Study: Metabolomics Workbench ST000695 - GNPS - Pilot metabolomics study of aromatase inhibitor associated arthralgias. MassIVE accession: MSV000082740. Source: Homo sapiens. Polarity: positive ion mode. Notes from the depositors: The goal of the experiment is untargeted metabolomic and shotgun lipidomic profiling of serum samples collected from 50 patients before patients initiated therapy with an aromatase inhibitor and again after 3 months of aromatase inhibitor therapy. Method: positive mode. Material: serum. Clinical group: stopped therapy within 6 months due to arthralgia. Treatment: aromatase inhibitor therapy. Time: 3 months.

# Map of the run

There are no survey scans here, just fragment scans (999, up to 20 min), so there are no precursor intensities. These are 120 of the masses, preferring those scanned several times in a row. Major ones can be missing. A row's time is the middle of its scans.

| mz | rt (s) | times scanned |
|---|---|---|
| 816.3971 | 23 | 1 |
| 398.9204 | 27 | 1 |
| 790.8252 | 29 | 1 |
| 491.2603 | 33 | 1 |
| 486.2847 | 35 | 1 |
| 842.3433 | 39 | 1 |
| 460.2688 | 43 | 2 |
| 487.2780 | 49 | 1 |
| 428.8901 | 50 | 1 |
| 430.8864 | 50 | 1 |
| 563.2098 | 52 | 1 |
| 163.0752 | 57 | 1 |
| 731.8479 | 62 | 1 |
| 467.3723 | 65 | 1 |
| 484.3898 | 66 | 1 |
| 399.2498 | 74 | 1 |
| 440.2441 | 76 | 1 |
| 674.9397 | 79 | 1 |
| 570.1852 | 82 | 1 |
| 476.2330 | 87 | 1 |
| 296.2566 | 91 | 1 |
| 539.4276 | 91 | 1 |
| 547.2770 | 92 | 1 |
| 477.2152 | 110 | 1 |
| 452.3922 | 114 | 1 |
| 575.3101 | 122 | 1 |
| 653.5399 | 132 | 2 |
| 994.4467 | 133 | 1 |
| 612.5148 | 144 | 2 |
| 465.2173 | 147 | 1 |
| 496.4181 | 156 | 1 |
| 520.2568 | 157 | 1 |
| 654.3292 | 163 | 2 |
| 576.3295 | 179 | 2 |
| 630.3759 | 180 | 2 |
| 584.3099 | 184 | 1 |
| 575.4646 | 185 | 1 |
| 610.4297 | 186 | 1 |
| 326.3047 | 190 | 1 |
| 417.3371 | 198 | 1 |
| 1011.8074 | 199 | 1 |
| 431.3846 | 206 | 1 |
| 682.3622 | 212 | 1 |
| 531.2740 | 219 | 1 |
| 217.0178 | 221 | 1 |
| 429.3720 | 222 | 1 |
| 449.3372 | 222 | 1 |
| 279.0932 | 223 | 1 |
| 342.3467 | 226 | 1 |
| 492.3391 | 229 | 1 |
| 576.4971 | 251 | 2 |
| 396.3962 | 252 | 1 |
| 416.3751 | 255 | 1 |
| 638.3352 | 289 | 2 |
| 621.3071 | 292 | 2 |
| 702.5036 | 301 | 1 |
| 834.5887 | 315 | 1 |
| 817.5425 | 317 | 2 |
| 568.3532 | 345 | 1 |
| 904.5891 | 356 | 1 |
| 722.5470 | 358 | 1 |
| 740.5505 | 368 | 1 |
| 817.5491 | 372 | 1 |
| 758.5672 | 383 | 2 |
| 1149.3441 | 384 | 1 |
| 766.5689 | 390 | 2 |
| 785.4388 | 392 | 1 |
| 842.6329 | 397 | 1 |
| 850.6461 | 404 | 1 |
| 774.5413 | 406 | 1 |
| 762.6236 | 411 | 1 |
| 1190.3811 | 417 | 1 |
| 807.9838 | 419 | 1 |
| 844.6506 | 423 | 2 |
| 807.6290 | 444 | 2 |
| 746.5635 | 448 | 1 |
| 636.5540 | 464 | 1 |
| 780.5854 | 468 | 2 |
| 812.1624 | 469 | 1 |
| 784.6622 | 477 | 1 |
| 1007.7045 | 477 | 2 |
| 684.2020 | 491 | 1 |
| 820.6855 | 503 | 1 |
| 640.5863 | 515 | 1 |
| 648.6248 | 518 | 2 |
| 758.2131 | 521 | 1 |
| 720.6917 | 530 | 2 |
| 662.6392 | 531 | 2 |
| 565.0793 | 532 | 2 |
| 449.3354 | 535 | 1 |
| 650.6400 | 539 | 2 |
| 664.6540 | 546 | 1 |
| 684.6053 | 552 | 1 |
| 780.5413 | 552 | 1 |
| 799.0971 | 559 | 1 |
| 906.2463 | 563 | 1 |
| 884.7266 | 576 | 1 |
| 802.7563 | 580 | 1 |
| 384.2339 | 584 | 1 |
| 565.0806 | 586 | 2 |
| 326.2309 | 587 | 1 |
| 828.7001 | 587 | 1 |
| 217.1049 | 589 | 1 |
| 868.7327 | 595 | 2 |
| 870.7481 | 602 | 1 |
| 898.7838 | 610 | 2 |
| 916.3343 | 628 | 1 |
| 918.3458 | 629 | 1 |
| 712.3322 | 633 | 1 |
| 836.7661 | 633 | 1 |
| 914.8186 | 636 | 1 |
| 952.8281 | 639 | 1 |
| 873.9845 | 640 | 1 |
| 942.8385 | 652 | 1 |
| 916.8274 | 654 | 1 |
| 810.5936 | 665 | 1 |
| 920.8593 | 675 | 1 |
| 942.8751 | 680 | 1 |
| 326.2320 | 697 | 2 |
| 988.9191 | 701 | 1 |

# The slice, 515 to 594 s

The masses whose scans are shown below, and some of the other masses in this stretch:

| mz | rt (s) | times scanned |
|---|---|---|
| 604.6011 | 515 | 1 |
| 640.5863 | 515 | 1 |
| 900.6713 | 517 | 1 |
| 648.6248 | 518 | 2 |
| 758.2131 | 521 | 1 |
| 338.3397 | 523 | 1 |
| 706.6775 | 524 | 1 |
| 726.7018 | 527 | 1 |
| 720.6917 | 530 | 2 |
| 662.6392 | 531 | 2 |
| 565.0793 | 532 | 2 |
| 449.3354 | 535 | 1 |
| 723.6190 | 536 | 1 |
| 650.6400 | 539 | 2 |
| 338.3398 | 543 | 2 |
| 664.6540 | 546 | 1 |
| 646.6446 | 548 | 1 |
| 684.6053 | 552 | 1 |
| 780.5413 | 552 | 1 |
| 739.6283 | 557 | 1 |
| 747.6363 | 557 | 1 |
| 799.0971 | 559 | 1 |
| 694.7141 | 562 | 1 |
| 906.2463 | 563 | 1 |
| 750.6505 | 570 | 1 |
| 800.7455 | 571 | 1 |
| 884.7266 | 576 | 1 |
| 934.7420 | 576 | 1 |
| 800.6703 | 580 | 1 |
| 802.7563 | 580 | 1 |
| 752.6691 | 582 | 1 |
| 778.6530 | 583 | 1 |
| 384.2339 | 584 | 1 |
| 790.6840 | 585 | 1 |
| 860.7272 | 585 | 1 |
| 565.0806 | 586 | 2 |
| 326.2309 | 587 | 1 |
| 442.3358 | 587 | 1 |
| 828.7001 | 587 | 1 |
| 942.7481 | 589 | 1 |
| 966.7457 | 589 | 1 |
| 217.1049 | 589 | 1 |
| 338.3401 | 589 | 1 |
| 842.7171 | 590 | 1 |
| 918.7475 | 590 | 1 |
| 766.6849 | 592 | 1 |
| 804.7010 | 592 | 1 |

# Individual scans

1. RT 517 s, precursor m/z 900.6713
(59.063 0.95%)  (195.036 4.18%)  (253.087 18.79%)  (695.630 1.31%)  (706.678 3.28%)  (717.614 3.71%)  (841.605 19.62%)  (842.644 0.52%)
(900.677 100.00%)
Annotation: C52H96NNaO7P+; most likely C52H96NO7P as [M+Na]+. No structure assigned.
Peaks: 253.087 = C16H13O3+; 841.605 = C49H87NaO7P+ (loss of C3H9N); 900.677 = C52H96NNaO7P+ (precursor)

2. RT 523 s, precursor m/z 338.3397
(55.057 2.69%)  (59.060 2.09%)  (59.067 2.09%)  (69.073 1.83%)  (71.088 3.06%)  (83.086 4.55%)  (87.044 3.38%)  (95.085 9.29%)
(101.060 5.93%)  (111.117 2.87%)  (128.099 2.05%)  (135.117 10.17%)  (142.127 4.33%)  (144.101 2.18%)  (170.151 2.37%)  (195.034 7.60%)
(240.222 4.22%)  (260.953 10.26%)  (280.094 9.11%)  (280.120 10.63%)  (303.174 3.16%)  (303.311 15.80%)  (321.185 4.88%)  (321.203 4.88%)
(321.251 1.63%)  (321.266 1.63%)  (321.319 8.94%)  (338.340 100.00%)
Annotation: Composition C22H44NO+; not identified further. A better scan would help confirm this.

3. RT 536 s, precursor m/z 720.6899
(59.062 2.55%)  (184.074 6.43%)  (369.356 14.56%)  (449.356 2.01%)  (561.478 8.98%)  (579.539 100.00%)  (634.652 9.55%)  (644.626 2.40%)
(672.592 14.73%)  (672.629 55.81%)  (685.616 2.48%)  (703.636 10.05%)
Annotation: Formula candidates: C46H90NO4+, score 0.22.

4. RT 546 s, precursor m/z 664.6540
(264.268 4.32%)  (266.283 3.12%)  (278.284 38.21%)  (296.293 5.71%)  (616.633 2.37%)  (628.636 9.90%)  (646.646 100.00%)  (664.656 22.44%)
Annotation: C43H86NO3+; most likely C43H85NO3 as [M+H]+. No structure assigned. Likely class: Sphingolipids.
Peaks: 264.268 = C18H34N+; 278.284 = C19H36N+; 296.293 = C19H38NO+; 628.636 = C43H82NO+ (loss of 2 H2O); 646.646 = C43H84NO2+ (loss of H2O); 664.656 = C43H86NO3+ (precursor)

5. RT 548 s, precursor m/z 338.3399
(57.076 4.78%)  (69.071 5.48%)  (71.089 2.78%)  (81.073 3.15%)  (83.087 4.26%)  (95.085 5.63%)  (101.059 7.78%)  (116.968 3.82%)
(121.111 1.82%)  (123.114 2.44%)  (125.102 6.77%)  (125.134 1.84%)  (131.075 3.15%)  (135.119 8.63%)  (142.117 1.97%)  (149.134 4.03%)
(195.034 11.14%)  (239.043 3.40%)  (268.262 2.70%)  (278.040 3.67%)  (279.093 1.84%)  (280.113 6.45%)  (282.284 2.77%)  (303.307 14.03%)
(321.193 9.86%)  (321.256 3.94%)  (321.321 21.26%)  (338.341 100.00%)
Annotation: Composition C22H44NO+; not identified further.

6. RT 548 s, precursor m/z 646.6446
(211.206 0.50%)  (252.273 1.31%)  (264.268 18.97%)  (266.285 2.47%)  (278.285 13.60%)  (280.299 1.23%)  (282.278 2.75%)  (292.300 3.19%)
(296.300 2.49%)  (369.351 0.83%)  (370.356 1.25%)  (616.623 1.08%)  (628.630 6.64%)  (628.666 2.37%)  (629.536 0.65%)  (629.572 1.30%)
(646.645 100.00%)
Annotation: Comes out with scan 4, and the two masses fit one molecule, C43H85NO3, as [M+H]+ there and [M+H-H2O]+ here. The ion is then C43H84NO2+.
Peaks: 264.268 = C18H34N+; 266.285 = C18H36N+; 278.285 = C19H36N+; 280.299 = C19H38N+; 282.278 = C18H36NO+; 292.300 = C20H38N+; 646.645 = C43H84NO2+ (precursor)

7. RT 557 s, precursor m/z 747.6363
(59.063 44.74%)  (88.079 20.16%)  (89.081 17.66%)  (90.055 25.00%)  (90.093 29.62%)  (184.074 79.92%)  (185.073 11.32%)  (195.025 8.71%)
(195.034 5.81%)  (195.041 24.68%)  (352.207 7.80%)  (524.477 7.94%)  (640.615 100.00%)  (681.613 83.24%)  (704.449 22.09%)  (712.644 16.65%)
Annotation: Lipid: SM 37:0;O2 (C42H87N2O6P, [M+H]+). Sum composition; the individual chains are not resolved.
Peaks: 90.055 = C3H8NO2+; 90.093 = C4H12NO+; 184.074 = C5H15NO4P+

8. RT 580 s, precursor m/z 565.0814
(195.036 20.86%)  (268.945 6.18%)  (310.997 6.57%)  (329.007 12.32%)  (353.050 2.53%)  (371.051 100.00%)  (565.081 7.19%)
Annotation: Formula candidates: C16H27N2O16P2+, score 0.12.

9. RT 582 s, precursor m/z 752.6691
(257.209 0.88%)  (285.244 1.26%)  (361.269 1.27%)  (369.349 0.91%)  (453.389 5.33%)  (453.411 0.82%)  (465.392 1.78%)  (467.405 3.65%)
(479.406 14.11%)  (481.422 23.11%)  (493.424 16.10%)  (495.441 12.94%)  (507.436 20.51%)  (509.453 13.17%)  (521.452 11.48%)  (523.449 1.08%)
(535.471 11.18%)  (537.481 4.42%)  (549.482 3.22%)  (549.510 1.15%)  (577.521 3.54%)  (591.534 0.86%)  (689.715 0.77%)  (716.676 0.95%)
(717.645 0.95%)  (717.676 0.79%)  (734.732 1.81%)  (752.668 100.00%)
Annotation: Level 3: TG 43:1 | C46H86O6 | [M+NH4]+. Sum composition; the individual chains are not resolved.
Peaks: 285.244 = C17H33O3+; 465.392 = C29H53O4+; 479.406 = C30H55O4+; 481.422 = C30H57O4+; 493.424 = C31H57O4+; 495.441 = C31H59O4+; 509.453 = C32H61O4+; 535.471 = C34H63O4+; 577.521 = C37H69O4+ (loss of C9H21NO2); 717.645 = C46H85O5+ (loss of H2O + NH3)

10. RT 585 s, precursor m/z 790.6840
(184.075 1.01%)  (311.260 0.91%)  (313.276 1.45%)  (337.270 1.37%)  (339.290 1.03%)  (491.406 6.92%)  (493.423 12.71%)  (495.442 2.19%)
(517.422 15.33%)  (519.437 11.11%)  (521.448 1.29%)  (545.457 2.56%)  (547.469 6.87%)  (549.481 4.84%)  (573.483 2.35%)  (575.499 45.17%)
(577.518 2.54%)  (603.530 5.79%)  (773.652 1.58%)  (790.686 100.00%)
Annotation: [M+NH4]+ of TG 46:3, C49H88O6 (rule-based lipid annotation). Only the total of carbons and double bonds is known.
Peaks: 491.406 = C31H55O4+; 493.423 = C31H57O4+; 495.442 = C31H59O4+; 517.422 = C33H57O4+; 519.437 = C33H59O4+; 545.457 = C35H61O4+; 547.469 = C35H63O4+; 575.499 = C37H67O4+; 577.518 = C37H69O4+; 603.530 = C39H71O4+ (loss of C10H21NO2); 790.686 = C49H92NO6+ (precursor)

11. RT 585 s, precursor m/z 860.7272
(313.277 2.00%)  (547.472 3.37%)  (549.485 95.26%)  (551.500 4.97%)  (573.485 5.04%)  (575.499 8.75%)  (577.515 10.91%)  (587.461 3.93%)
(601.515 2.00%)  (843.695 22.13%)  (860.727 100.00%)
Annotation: C53H98NO7+; most likely C53H94O7 as [M+NH4]+. No structure assigned.
Peaks: 549.485 = C35H65O4+; 551.500 = C35H67O4+; 573.485 = C37H65O4+; 577.515 = C37H69O4+; 860.727 = C53H98NO7+ (precursor)

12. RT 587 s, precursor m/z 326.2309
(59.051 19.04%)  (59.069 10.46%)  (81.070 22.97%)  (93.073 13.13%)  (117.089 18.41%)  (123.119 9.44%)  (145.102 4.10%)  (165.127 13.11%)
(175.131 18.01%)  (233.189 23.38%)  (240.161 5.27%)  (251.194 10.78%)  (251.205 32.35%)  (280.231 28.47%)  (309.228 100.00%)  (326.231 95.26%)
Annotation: Composition C18H32NO4+; not identified further. May be an in-source fragment.
Peaks: 59.051 = C3H7O+; 81.070 = C6H9+; 145.102 = C11H13+; 165.127 = C11H17O+ (loss of C7H15NO3); 233.189 = C16H25O+ (loss of C2H7NO3); 240.161 = C13H22NO3+ (loss of C5H10O); 280.231 = C17H30NO2+ (loss of CH2O2); 326.231 = C18H32NO4+ (precursor)

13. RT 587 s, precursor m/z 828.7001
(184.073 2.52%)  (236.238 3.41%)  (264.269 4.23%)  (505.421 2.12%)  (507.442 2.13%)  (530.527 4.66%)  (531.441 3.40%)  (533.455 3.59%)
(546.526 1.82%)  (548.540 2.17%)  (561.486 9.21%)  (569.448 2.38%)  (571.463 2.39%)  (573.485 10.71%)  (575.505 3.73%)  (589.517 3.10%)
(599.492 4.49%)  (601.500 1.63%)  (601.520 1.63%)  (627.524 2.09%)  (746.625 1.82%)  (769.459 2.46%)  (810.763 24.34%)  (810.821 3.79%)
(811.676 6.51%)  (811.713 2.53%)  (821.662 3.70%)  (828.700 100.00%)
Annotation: [M+NH4]+ of TG 49:5, C52H90O6 (rule-based lipid annotation).
Peaks: 236.238 = C16H30N+; 264.269 = C18H34N+; 507.442 = C32H59O4+; 530.527 = C36H68NO+; 531.441 = C34H59O4+; 533.455 = C34H61O4+; 546.526 = C36H68NO2+; 548.540 = C36H70NO2+; 561.486 = C36H65O4+; 573.485 = C37H65O4+; 575.505 = C37H67O4+; 589.517 = C38H69O4+; 601.520 = C39H69O4+; 746.625 = C46H84NO6+ (loss of C6H10); 811.676 = C52H91O6+ (loss of NH3)

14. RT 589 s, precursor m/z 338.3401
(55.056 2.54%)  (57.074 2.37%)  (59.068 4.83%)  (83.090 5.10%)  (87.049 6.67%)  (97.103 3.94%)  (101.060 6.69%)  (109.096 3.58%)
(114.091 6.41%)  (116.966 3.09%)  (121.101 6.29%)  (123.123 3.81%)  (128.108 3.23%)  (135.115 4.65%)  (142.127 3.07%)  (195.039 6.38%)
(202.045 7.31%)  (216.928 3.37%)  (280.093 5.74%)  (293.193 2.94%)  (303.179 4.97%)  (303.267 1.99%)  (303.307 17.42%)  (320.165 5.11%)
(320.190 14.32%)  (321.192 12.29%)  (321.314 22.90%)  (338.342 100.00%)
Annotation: Ion formula probably C22H44NO+.

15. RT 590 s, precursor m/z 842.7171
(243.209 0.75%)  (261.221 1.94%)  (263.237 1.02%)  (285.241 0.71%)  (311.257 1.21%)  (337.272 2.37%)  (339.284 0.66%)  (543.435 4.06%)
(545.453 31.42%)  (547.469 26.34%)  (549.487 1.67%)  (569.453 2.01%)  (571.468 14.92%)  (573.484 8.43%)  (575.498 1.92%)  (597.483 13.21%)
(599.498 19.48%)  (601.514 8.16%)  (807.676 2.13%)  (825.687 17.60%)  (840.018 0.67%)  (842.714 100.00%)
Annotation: Level 4: C53H96NO6+.
Peaks: 261.221 = C18H29O+; 337.272 = C21H37O3+; 545.453 = C35H61O4+; 547.469 = C35H63O4+; 549.487 = C35H65O4+; 569.453 = C37H61O4+; 571.468 = C37H63O4+; 573.484 = C37H65O4+; 597.483 = C39H65O4+; 601.514 = C39H69O4+

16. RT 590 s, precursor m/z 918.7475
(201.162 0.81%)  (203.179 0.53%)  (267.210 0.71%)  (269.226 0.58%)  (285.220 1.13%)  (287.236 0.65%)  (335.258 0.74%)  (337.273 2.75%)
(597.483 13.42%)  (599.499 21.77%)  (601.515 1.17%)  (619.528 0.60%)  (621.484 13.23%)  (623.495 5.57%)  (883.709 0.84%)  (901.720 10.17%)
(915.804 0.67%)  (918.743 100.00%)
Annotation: Precursor ion composition C59H100NO6+; no structure assigned.
Peaks: 285.220 = C20H29O+; 337.273 = C21H37O3+; 597.483 = C39H65O4+; 599.499 = C39H67O4+; 601.515 = C39H69O4+; 621.484 = C41H65O4+

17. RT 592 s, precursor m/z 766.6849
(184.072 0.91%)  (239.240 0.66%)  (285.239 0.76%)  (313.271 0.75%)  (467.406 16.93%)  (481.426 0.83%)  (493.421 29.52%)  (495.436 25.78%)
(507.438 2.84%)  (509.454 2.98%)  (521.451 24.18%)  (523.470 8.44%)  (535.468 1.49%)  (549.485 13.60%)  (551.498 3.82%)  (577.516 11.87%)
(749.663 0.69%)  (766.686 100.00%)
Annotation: Composition C47H92NO6+; not identified further.
Peaks: 467.406 = C29H55O4+; 507.438 = C32H59O4+; 509.454 = C32H61O4+; 523.470 = C33H63O4+; 535.468 = C34H63O4+; 549.485 = C35H65O4+; 577.516 = C37H69O4+ (loss of C10H23NO2); 766.686 = C47H92NO6+ (precursor)

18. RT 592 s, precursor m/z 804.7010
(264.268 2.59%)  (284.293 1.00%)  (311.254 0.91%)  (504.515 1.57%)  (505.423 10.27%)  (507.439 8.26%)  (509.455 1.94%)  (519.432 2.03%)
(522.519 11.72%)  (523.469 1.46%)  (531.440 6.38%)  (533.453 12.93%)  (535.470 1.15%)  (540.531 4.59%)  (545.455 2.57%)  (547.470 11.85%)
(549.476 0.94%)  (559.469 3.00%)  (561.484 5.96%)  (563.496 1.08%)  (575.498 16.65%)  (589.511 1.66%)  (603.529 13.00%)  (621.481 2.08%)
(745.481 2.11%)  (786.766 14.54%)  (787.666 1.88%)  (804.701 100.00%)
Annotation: Composition C50H94NO6+; not identified further. Likely class: Glycerolipids.
Peaks: 264.268 = C18H34N+; 284.293 = C18H38NO+; 504.515 = C34H66NO+; 505.423 = C32H57O4+; 507.439 = C32H59O4+; 509.455 = C32H61O4+; 523.469 = C33H63O4+; 531.440 = C34H59O4+; 533.453 = C34H61O4+; 535.470 = C34H63O4+; 545.455 = C35H61O4+; 547.470 = C35H63O4+; 559.469 = C36H63O4+; 561.484 = C36H65O4+; 804.701 = C50H94NO6+ (precursor)

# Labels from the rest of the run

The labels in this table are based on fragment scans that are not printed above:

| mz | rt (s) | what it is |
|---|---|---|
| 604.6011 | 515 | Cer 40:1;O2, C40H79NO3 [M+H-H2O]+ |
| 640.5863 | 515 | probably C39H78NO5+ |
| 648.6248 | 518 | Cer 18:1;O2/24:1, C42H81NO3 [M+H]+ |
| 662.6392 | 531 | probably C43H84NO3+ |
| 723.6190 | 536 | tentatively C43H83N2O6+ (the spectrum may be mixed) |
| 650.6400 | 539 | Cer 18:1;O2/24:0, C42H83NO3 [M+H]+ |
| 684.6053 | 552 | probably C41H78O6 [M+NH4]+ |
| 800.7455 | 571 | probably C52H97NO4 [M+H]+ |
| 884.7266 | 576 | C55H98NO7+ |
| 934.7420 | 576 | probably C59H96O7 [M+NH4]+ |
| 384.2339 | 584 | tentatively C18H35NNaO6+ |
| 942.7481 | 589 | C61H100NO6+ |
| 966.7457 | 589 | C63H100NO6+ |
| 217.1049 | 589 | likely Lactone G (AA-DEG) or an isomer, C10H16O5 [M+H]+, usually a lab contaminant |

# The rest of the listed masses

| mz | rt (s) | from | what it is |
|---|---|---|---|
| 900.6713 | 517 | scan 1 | probably C52H96NO7P [M+Na]+ |
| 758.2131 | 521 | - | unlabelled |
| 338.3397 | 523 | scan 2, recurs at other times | probably C22H44NO+ (perhaps background, or a peak's tail) |
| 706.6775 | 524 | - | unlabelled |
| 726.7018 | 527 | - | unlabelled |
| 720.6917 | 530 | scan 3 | unlabelled |
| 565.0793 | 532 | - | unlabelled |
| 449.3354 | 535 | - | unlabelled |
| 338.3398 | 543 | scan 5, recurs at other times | probably C22H44NO+ (perhaps background, or a peak's tail) |
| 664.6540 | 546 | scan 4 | probably C43H85NO3 [M+H]+ |
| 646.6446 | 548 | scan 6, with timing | probably [M+H-H2O]+ of the molecule that gives 664.6540 (C43H85NO3) |
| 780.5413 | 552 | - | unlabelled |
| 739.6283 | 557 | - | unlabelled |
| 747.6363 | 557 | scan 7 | SM 37:0;O2, C42H87N2O6P [M+H]+ |
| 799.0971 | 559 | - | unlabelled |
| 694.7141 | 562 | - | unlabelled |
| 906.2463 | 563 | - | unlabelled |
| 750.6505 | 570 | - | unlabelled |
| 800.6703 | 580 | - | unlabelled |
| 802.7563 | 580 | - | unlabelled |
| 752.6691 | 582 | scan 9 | TG 43:1, C46H86O6 [M+NH4]+ |
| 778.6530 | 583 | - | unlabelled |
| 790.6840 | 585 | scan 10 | TG 46:3, C49H88O6 [M+NH4]+ |
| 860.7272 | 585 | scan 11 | probably C53H94O7 [M+NH4]+ |
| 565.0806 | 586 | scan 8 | unlabelled |
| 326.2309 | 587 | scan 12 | probably C18H32NO4+ |
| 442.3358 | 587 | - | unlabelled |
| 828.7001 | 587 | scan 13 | TG 49:5, C52H90O6 [M+NH4]+ |
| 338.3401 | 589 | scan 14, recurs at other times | tentatively C22H44NO+ (perhaps background, or a peak's tail) |
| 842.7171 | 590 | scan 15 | C53H96NO6+ |
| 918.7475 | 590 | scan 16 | C59H100NO6+ |
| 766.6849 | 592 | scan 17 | C47H92NO6+ |
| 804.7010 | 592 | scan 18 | C50H94NO6+ |

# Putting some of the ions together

- At 546 s, 2 masses probably come from one molecule, C43H85NO3: 664.6540 [M+H]+ and 646.6446 [M+H-H2O]+.